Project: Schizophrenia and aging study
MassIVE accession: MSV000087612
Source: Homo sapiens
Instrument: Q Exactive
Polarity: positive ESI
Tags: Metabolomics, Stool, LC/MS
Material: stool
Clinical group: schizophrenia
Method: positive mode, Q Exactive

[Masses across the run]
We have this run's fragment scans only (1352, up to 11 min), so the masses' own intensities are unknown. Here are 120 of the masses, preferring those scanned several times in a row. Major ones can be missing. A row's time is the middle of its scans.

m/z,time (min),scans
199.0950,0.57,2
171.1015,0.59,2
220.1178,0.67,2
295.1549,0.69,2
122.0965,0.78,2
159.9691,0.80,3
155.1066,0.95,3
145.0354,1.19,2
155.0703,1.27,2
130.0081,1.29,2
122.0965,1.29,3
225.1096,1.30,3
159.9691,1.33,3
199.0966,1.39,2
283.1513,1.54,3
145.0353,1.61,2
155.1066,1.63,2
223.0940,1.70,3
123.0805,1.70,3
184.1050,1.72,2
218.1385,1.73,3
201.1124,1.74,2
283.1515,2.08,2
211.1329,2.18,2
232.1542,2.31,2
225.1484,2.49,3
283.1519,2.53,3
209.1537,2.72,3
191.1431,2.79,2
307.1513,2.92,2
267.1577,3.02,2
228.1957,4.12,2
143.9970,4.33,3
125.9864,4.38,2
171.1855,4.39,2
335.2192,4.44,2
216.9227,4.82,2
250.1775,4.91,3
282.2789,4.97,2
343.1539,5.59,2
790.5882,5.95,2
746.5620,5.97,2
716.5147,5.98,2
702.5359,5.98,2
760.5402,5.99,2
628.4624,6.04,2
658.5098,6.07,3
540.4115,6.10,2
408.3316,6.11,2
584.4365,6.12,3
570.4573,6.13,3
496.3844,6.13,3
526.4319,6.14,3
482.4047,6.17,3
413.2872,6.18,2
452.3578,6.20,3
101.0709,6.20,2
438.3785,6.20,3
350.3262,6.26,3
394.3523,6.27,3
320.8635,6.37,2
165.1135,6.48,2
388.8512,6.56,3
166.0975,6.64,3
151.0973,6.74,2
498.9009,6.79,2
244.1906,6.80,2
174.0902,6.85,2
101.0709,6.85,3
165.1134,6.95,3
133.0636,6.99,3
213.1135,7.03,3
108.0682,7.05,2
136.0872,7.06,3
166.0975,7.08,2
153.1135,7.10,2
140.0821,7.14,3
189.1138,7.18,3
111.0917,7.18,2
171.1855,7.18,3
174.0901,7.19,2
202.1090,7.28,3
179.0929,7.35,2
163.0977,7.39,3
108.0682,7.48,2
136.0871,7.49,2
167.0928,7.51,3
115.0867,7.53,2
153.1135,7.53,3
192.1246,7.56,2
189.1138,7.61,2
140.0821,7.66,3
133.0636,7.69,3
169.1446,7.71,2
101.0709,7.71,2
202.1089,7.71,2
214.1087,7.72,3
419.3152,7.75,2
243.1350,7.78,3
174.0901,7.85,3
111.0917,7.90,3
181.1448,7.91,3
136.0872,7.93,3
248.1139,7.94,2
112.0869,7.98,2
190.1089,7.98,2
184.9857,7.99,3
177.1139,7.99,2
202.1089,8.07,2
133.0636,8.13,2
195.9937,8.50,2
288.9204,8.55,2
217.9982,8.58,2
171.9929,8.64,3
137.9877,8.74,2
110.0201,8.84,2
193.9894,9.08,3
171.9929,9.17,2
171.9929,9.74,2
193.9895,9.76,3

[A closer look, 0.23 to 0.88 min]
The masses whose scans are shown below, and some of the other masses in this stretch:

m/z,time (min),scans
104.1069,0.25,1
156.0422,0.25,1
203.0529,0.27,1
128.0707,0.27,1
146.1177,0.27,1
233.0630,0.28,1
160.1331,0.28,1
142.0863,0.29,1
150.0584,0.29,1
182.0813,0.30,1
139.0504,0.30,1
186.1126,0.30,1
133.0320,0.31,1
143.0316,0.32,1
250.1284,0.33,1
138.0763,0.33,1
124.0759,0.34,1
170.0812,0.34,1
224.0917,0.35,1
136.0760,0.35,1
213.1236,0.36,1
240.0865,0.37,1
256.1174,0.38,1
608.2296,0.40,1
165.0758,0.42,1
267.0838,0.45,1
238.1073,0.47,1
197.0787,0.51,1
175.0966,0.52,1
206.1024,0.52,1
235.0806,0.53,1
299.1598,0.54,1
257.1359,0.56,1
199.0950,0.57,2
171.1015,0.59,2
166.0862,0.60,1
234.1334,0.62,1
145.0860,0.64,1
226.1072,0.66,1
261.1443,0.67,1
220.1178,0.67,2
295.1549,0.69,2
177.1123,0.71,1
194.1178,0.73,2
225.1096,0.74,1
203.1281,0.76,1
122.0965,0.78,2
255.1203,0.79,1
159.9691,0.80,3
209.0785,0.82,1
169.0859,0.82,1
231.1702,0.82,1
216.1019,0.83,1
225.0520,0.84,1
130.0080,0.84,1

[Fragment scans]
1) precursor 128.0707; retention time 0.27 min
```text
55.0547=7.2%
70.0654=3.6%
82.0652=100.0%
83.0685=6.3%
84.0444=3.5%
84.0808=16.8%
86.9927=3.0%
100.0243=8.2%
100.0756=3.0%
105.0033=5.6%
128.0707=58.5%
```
Ion C6H10NO2+, likely [M+H]+ of C6H9NO2; structure open.
Peak formulas, by exact mass: 55.0547 C4H7+ (C2H3NO2 lost) | 82.0652 C5H8N+ (CH2O2 lost) | 84.0808 C5H10N+ (CO2 lost) | 128.0707 C6H10NO2+ precursor

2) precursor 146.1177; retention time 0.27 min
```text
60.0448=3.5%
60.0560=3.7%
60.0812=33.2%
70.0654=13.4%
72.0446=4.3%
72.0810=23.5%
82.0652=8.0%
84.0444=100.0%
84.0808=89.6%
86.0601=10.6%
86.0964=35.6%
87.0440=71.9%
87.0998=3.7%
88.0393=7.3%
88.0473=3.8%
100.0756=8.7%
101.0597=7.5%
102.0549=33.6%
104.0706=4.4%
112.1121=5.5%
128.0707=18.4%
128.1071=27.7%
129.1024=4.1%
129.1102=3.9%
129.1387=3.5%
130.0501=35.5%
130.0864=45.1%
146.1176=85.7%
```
Ion formula C7H16NO2+; adduct and structure open.
Peak formulas, by exact mass: 60.0812 C3H10N+ (C4H6O2 lost) | 70.0654 C4H8N+ (C3H8O2 lost) | 72.0446 C3H6NO+ (C4H10O lost) | 72.0810 C4H10N+ (C3H6O2 lost) | 82.0652 C5H8N+ | 84.0444 C4H6NO+ | 84.0808 C5H10N+ (C2H6O2 lost) | 86.0601 C4H8NO+ (C3H8O lost) | 86.0964 C5H12N+ (C2H4O2 lost) | 87.0440 C4H7O2+ (C3H9N lost) | 88.0393 C3H6NO2+ (C4H10 lost) | 100.0756 C5H10NO+ (C2H6O lost) | 101.0597 C5H9O2+ (C2H7N lost) | 102.0549 C4H8NO2+ (C3H8 lost) | 104.0706 C4H10NO2+ (C3H6 lost) | 128.1071 C7H14NO+ (H2O lost) | 130.0864 C6H12NO2+ (CH4 lost) | 146.1176 C7H16NO2+ precursor

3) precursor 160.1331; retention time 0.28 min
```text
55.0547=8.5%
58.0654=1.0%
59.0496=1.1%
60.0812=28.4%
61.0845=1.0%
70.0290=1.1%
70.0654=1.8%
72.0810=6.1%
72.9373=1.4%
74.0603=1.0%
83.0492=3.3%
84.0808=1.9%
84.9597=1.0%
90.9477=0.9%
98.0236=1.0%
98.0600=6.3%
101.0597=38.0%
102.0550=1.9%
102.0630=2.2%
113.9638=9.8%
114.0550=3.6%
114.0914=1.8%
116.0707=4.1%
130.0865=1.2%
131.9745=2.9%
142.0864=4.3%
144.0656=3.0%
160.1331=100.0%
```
Ion formula C8H18NO2+; adduct and structure open.
Peak formulas, by exact mass: 55.0547 C4H7+ | 60.0812 C3H10N+ | 70.0654 C4H8N+ (C4H10O2 lost) | 72.0810 C4H10N+ (C4H8O2 lost) | 83.0492 C5H7O+ | 84.0808 C5H10N+ (C3H8O2 lost) | 98.0600 C5H8NO+ | 101.0597 C5H9O2+ (C3H9N lost) | 102.0550 C4H8NO2+ (C4H10 lost) | 114.0914 C6H12NO+ (C2H6O lost) | 116.0707 C5H10NO2+ (C3H8 lost) | 160.1331 C8H18NO2+ precursor

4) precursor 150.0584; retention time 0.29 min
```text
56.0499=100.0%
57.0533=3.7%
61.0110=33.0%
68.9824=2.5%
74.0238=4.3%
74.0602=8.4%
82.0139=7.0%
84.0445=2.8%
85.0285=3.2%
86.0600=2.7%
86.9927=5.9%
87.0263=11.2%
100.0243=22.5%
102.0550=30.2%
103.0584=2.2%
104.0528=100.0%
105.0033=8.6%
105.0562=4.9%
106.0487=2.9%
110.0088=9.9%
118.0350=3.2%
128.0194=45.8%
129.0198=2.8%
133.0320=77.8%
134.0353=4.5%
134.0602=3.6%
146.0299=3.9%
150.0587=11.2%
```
Tentative: Methionine (C5H11NO2S, [M+H]+), C(CSC)C(N)C(=O)O, or a close isomer. Compound class: Carboxylic acids and derivatives.
Peak formulas, by exact mass: 56.0499 C3H6N+ (C2H6O2S lost) | 61.0110 C2H5S+ (C3H7NO2 lost) | 74.0238 C2H4NO2+ (C3H8S lost) | 74.0602 C3H8NO+ (C2H4OS lost) | 84.0445 C4H6NO+ | 85.0285 C4H5O2+ | 87.0263 C4H7S+ (CH5NO2 lost) | 102.0550 C4H8NO2+ (CH4S lost) | 104.0528 C4H10NS+ (CH2O2 lost) | 133.0320 C5H9O2S+ (NH3 lost) | 150.0587 C5H12NO2S+ precursor

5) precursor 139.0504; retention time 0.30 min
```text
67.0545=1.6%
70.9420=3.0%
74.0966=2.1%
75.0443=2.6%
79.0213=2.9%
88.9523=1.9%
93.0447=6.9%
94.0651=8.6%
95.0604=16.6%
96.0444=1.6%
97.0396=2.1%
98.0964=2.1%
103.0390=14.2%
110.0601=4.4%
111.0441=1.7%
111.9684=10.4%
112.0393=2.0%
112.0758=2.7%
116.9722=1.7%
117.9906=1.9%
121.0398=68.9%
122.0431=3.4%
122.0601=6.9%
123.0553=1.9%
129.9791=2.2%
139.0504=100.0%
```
Ion C6H7N2O2+, likely [M+H]+ of C6H6N2O2; structure open.
Structure candidates for C6H6N2O2 [M+H]+, most likely first: 2-aminonicotinic acid, Nc1ncccc1C(=O)O, p=7% | pyridin-3-ylcarbamic acid, O=C(O)Nc1cccnc1, p=6% | Urocanic acid, O=C(O)C=Cc1cnc[nH]1, p=4% | Nicoxamat, O=C(NO)c1cccnc1, p=4% | not listed, p=79%
Peak formulas, by exact mass: 93.0447 C5H5N2+ (CH2O2 lost) | 95.0604 C5H7N2+ (CO2 lost) | 121.0398 C6H5N2O+ (H2O lost) | 139.0504 C6H7N2O2+ precursor

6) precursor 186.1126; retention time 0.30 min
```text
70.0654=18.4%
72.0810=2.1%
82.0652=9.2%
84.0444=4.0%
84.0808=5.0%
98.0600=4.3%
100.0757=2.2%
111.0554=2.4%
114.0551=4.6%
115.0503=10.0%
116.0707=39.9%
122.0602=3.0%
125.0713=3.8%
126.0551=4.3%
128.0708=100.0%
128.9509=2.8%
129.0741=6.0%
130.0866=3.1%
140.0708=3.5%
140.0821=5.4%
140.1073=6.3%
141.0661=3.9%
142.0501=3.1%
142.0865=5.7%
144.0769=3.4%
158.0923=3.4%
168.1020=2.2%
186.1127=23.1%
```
Ion formula C9H16NO3+; adduct and structure open.
Peak formulas, by exact mass: 70.0654 C4H8N+ | 82.0652 C5H8N+ | 84.0444 C4H6NO+ | 84.0808 C5H10N+ | 98.0600 C5H8NO+ (C4H8O2 lost) | 114.0551 C5H8NO2+ (C4H8O lost) | 116.0707 C5H10NO2+ (C4H6O lost) | 126.0551 C6H8NO2+ (C3H8O lost) | 128.0708 C6H10NO2+ (C3H6O lost) | 140.1073 C8H14NO+ (CH2O2 lost) | 142.0865 C7H12NO2+ (C2H4O lost) | 186.1127 C9H16NO3+ precursor

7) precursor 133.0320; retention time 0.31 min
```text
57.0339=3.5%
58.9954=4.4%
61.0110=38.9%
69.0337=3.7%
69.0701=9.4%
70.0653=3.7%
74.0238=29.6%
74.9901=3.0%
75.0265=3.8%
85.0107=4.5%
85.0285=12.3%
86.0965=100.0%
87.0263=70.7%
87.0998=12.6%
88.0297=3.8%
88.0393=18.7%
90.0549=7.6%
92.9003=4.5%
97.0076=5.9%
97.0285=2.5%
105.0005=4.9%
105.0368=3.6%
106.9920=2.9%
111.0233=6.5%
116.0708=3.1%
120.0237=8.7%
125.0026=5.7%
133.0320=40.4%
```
Appears at about the same time as scan 4, and together they fit one molecule, C5H11NO2S, as [M+H]+ there and [M+H-NH3]+ here. Without that clue: Losses from the precursor: CH2O2 to 87.0263, CH4S to 85.0285. Low-mass fragments fit 85.0285 C4H5O2+, 69.0701 C5H9+.

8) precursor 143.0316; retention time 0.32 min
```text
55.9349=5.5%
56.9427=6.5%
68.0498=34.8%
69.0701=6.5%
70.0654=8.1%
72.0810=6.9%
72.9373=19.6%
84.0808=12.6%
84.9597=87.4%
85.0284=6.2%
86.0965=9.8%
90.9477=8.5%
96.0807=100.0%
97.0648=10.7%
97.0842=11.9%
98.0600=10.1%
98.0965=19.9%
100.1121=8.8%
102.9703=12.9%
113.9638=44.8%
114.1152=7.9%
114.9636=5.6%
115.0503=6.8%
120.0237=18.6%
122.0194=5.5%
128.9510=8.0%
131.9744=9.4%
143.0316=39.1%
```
No confident match or formula.

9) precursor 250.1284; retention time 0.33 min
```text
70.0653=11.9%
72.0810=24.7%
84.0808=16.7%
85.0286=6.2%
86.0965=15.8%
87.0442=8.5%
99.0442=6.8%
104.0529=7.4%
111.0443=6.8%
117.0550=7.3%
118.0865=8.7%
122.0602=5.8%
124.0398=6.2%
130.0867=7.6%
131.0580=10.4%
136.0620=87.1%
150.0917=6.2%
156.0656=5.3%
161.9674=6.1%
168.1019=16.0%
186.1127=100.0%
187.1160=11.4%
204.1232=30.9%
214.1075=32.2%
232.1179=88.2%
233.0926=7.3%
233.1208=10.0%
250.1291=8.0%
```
Ion C10H20NO6+, likely [M+H]+ of C10H19NO6; structure open. Likely class: Carboxylic acids and derivatives.
Structure candidates for C10H19NO6 [M+H]+, most likely first: CC(C)C(NCC(=O)C(O)C(O)CO)C(=O)O, p=20% | CC(C)C(NCC1(O)OCC(O)C1O)C(=O)O (in silico), p=6% | not listed, p=74%
Peak formulas, by exact mass: 70.0653 C4H8N+ | 72.0810 C4H10N+ | 84.0808 C5H10N+ | 85.0286 C4H5O2+ | 86.0965 C5H12N+ | 87.0442 C4H7O2+ | 99.0442 C5H7O2+ | 111.0443 C6H7O2+ | 117.0550 C5H9O3+ | 118.0865 C5H12NO2+ | 122.0602 C7H8NO+ | 124.0398 C6H6NO2+ | 130.0867 C6H12NO2+ | 150.0917 C9H12NO+ | 156.0656 C7H10NO3+ | 168.1019 C9H14NO2+ | 186.1127 C9H16NO3+ (CH2O2 + H2O lost) | 204.1232 C9H18NO4+ (CH2O2 lost) | 214.1075 C10H16NO4+ (2 H2O lost) | 232.1179 C10H18NO5+ (H2O lost) | 250.1291 C10H20NO6+ precursor

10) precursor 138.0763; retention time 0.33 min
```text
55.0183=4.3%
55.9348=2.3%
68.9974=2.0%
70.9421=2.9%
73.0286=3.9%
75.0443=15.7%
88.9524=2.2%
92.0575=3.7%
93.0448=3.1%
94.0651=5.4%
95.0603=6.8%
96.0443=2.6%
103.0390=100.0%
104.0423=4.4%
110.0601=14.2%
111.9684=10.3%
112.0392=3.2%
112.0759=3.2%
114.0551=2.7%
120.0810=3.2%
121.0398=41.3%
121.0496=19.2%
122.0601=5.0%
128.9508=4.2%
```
Tentative composition C4H12NO4+.
Peak formulas, by exact mass: 55.0183 C3H3O+ | 75.0443 C3H7O2+ (CH5NO2 lost) | 103.0390 C4H7O3+ (H2O + NH3 lost) | 121.0496 C4H9O4+ (NH3 lost)

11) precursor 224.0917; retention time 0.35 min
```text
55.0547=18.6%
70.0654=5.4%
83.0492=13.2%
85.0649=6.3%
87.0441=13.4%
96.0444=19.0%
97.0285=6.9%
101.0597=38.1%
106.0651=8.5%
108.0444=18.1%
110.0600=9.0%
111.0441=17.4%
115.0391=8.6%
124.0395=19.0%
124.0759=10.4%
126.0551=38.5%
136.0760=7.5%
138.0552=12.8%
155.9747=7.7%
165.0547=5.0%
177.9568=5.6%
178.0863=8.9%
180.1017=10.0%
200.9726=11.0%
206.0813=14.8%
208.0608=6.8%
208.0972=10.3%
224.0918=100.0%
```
Ion formula C11H14NO4+; adduct and structure open.
Peak formulas, by exact mass: 55.0547 C4H7+ | 70.0654 C4H8N+ | 83.0492 C5H7O+ | 85.0649 C5H9O+ | 87.0441 C4H7O2+ | 96.0444 C5H6NO+ | 97.0285 C5H5O2+ | 101.0597 C5H9O2+ | 106.0651 C7H8N+ | 108.0444 C6H6NO+ | 110.0600 C6H8NO+ | 111.0441 C6H7O2+ | 115.0391 C5H7O3+ | 124.0395 C6H6NO2+ | 124.0759 C7H10NO+ | 126.0551 C6H8NO2+ (C5H6O2 lost) | 136.0760 C8H10NO+ (C3H4O3 lost) | 138.0552 C7H8NO2+ (C4H6O2 lost) | 165.0547 C9H9O3+ (C2H5NO lost) | 178.0863 C10H12NO2+ (CH2O2 lost) | 180.1017 C10H14NO2+ (CO2 lost) | 206.0813 C11H12NO3+ (H2O lost) | 208.0608 C10H10NO4+ (CH4 lost) | 224.0918 C11H14NO4+ precursor

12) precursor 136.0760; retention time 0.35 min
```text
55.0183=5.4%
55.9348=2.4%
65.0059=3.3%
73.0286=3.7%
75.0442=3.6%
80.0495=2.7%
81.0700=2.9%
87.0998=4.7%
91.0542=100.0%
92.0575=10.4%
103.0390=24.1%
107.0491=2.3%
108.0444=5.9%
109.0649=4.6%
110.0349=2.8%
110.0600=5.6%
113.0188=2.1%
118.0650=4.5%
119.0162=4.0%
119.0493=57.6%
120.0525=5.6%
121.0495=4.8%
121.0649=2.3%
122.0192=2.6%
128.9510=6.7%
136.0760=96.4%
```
Ion formula C8H10NO+; adduct and structure open. Possibly formed in the source.
Peak formulas, by exact mass: 55.0183 C3H3O+ (C5H7N lost) | 91.0542 C7H7+ (CH3NO lost) | 108.0444 C6H6NO+ (C2H4 lost) | 109.0649 C7H9O+ (HCN lost) | 110.0600 C6H8NO+ (C2H2 lost) | 118.0650 C8H8N+ (H2O lost) | 119.0493 C8H7O+ (NH3 lost) | 136.0760 C8H10NO+ precursor

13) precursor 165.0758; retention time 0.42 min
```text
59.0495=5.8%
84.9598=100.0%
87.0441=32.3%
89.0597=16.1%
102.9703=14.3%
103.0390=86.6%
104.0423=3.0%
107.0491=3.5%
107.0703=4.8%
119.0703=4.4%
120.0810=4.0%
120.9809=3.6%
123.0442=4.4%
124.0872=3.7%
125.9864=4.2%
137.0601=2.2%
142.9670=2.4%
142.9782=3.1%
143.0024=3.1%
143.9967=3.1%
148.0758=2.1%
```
Ion C6H13O5+, likely [M+H]+ of C6H12O5; structure open.
Peak formulas, by exact mass: 59.0495 C3H7O+ | 87.0441 C4H7O2+ (C2H6O3 lost) | 89.0597 C4H9O2+ (C2H4O3 lost) | 103.0390 C4H7O3+ (C2H6O2 lost) | 107.0703 C4H11O3+ (C2H2O2 lost) | 119.0703 C5H11O3+ (CH2O2 lost)

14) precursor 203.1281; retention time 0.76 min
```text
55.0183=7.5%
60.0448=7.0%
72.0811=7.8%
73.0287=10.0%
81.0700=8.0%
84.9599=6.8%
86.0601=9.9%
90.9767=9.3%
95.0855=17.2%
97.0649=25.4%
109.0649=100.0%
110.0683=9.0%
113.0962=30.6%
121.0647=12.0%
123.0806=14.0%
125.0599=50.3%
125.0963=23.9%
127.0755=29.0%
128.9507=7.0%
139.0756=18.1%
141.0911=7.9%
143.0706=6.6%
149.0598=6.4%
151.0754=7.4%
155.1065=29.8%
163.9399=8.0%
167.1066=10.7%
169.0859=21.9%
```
Ion C10H19O4+, likely [M+H]+ of C10H18O4; structure open.
Peak formulas, by exact mass: 55.0183 C3H3O+ | 73.0287 C3H5O2+ | 81.0700 C6H9+ | 95.0855 C7H11+ | 97.0649 C6H9O+ | 109.0649 C7H9O+ | 113.0962 C7H13O+ (C3H6O3 lost) | 121.0647 C8H9O+ | 123.0806 C8H11O+ | 125.0599 C7H9O2+ | 125.0963 C8H13O+ (C2H6O3 lost) | 127.0755 C7H11O2+ (C3H8O2 lost) | 139.0756 C8H11O2+ | 141.0911 C8H13O2+ (C2H6O2 lost) | 143.0706 C7H11O3+ (C3H8O lost) | 151.0754 C9H11O2+ | 155.1065 C9H15O2+ (CH4O2 lost) | 167.1066 C10H15O2+ (2 H2O lost) | 169.0859 C9H13O3+

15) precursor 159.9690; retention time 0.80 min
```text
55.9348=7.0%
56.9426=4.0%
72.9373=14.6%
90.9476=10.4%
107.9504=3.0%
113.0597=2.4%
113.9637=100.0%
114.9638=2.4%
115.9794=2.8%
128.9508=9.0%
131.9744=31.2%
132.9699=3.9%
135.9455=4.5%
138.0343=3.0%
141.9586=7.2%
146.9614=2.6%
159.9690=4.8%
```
Likely inorganic or metal-containing ion.

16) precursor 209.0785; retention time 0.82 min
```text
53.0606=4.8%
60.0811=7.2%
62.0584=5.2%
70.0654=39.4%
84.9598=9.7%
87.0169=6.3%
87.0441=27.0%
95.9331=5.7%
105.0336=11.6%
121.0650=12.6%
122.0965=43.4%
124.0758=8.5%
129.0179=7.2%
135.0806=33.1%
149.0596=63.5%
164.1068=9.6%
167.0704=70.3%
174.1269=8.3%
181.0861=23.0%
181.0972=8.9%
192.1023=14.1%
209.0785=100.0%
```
Low-mass fragments fit 167.0704 C9H11O3+, 87.0441 C4H7O2+, 70.0654 C4H8N+, 60.0811 C3H10N+.

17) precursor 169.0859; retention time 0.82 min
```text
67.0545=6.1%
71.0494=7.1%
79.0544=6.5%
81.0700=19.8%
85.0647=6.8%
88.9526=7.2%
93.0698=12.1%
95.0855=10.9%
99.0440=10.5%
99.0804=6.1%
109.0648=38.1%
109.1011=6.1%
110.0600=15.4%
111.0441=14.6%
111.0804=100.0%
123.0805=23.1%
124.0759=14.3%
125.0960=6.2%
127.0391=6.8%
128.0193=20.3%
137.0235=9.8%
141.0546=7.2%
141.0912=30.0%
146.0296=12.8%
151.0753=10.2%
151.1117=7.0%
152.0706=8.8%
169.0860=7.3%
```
Ion C9H13O3+, likely [M+H]+ of C9H12O3; structure open.
Peak formulas, by exact mass: 67.0545 C5H7+ | 71.0494 C4H7O+ (C5H6O2 lost) | 79.0544 C6H7+ (C3H6O3 lost) | 81.0700 C6H9+ (C3H4O3 lost) | 85.0647 C5H9O+ (C4H4O2 lost) | 93.0698 C7H9+ (C2H4O3 lost) | 95.0855 C7H11+ (C2H2O3 lost) | 99.0440 C5H7O2+ (C4H6O lost) | 99.0804 C6H11O+ (C3H2O2 lost) | 109.0648 C7H9O+ (C2H4O2 lost) | 111.0441 C6H7O2+ (C3H6O lost) | 111.0804 C7H11O+ (C2H2O2 lost) | 123.0805 C8H11O+ (CH2O2 lost) | 125.0960 C8H13O+ (CO2 lost) | 127.0391 C6H7O3+ (C3H6 lost) | 141.0546 C7H9O3+ (C2H4 lost) | 141.0912 C8H13O2+ (CO lost) | 151.0753 C9H11O2+ (H2O lost) | 169.0860 C9H13O3+ precursor

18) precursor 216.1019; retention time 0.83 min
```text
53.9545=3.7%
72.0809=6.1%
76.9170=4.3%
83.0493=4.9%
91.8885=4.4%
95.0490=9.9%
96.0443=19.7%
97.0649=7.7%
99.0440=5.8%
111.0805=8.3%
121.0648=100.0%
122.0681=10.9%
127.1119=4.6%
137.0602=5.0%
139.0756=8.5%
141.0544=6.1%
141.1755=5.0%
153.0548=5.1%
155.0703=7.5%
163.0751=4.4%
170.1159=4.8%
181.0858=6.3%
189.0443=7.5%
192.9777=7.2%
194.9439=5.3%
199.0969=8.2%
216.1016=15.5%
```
Tentative composition C13H14NO2+.
Peak formulas, by exact mass: 83.0493 C5H7O+ | 95.0490 C6H7O+ | 96.0443 C5H6NO+ | 97.0649 C6H9O+ | 99.0440 C5H7O2+ | 111.0805 C7H11O+ | 121.0648 C8H9O+ (C5H5NO lost) | 137.0602 C8H9O2+ (C5H5N lost) | 139.0756 C8H11O2+ (C5H3N lost) | 163.0751 C10H11O2+ (C3H3N lost) | 216.1016 C13H14NO2+ precursor

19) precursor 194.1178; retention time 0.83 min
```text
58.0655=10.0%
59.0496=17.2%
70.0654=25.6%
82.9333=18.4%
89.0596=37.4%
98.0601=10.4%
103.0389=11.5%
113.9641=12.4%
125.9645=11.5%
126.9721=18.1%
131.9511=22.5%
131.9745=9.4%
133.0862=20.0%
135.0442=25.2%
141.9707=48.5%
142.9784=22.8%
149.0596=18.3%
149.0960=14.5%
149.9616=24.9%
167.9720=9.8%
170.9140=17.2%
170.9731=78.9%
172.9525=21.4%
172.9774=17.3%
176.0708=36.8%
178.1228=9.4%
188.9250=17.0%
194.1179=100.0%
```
Tentative composition C11H16NO2+. A better scan would help confirm this. Much of the strong signal is not assigned to this ion.

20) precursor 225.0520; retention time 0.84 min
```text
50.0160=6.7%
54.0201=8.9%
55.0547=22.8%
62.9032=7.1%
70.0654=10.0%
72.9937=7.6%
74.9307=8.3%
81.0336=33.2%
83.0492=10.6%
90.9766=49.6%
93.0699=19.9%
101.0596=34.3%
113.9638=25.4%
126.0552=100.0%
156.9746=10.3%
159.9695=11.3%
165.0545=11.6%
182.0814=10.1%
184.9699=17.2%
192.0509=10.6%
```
Low-mass fragments fit 126.0552 C6H8NO2+, 101.0596 C5H9O2+, 83.0492 C5H7O+, 81.0336 C5H5O+, 70.0654 C4H8N+, 55.0547 C4H7+.

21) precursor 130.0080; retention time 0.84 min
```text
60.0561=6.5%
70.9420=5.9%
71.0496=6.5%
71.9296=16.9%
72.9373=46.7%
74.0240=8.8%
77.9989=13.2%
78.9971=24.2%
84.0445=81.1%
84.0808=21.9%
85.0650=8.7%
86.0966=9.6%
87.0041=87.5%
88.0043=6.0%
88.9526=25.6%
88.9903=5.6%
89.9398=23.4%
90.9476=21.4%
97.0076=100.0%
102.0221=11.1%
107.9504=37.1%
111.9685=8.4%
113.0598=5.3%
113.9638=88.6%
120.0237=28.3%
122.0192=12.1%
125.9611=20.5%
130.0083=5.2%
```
Unassigned.

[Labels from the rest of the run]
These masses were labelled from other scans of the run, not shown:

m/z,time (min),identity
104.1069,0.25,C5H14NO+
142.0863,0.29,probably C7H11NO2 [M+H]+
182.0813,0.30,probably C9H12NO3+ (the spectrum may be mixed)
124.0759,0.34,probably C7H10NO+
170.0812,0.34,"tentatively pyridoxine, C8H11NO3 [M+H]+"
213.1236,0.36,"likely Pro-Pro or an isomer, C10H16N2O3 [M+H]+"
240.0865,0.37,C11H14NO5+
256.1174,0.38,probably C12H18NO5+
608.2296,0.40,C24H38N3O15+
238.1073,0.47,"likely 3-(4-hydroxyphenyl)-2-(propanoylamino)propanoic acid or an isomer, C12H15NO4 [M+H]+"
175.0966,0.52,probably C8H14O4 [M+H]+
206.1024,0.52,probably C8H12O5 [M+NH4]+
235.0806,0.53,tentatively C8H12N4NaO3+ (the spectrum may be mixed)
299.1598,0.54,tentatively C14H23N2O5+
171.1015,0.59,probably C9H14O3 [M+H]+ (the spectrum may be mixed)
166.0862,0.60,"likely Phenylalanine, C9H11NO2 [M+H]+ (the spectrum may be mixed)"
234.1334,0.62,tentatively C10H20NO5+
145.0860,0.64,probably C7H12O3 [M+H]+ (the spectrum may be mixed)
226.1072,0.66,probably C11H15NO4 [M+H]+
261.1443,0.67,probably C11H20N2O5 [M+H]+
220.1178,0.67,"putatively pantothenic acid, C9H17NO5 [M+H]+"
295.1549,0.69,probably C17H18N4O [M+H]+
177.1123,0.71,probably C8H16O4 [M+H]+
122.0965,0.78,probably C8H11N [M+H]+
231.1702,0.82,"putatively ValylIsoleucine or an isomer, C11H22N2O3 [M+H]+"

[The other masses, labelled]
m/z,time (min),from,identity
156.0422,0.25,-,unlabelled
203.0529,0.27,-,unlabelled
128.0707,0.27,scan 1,probably C6H9NO2 [M+H]+
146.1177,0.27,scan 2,C7H16NO2+
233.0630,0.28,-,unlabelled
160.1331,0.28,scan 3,C8H18NO2+
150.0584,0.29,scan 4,"tentatively Methionine or an isomer, C5H11NO2S [M+H]+"
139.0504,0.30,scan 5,probably C6H6N2O2 [M+H]+
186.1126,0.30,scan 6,C9H16NO3+
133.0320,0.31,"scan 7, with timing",probably [M+H-NH3]+ of the molecule that gives 150.0584 (tentatively Methionine or an isomer)
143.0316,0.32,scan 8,unlabelled
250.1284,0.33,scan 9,probably C10H19NO6 [M+H]+
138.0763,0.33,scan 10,tentatively C4H12NO4+
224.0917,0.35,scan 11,C11H14NO4+
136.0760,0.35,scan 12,C8H10NO+
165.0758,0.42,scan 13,probably C6H12O5 [M+H]+
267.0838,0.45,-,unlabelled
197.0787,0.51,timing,probably [M+Na]+ of the molecule that gives 175.0966 (C8H14O4)
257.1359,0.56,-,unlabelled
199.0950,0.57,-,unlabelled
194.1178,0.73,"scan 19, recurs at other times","tentatively C11H16NO2+ (the spectrum may be mixed) (perhaps background, or a peak's tail)"
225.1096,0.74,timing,probably [M+Na]+ of the molecule that gives 203.1281 (C10H18O4)
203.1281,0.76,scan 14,probably C10H18O4 [M+H]+
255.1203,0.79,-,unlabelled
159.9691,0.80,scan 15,probably an inorganic or metal-containing ion
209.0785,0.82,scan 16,unlabelled
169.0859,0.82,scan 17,probably C9H12O3 [M+H]+
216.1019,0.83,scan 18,tentatively C13H14NO2+
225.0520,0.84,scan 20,unlabelled
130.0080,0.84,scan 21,unlabelled

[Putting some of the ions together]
- At 0.29 min, 2 masses probably come from one molecule, tentatively Methionine or an isomer (C5H11NO2S): 150.0584 [M+H]+ and 133.0320 [M+H-NH3]+.
- At 0.52 min, 2 masses probably come from one molecule, C8H14O4: 175.0966 [M+H]+ and 197.0787 [M+Na]+.
- At 0.76 min, 2 masses probably come from one molecule, C10H18O4: 203.1281 [M+H]+ and 225.1096 [M+Na]+.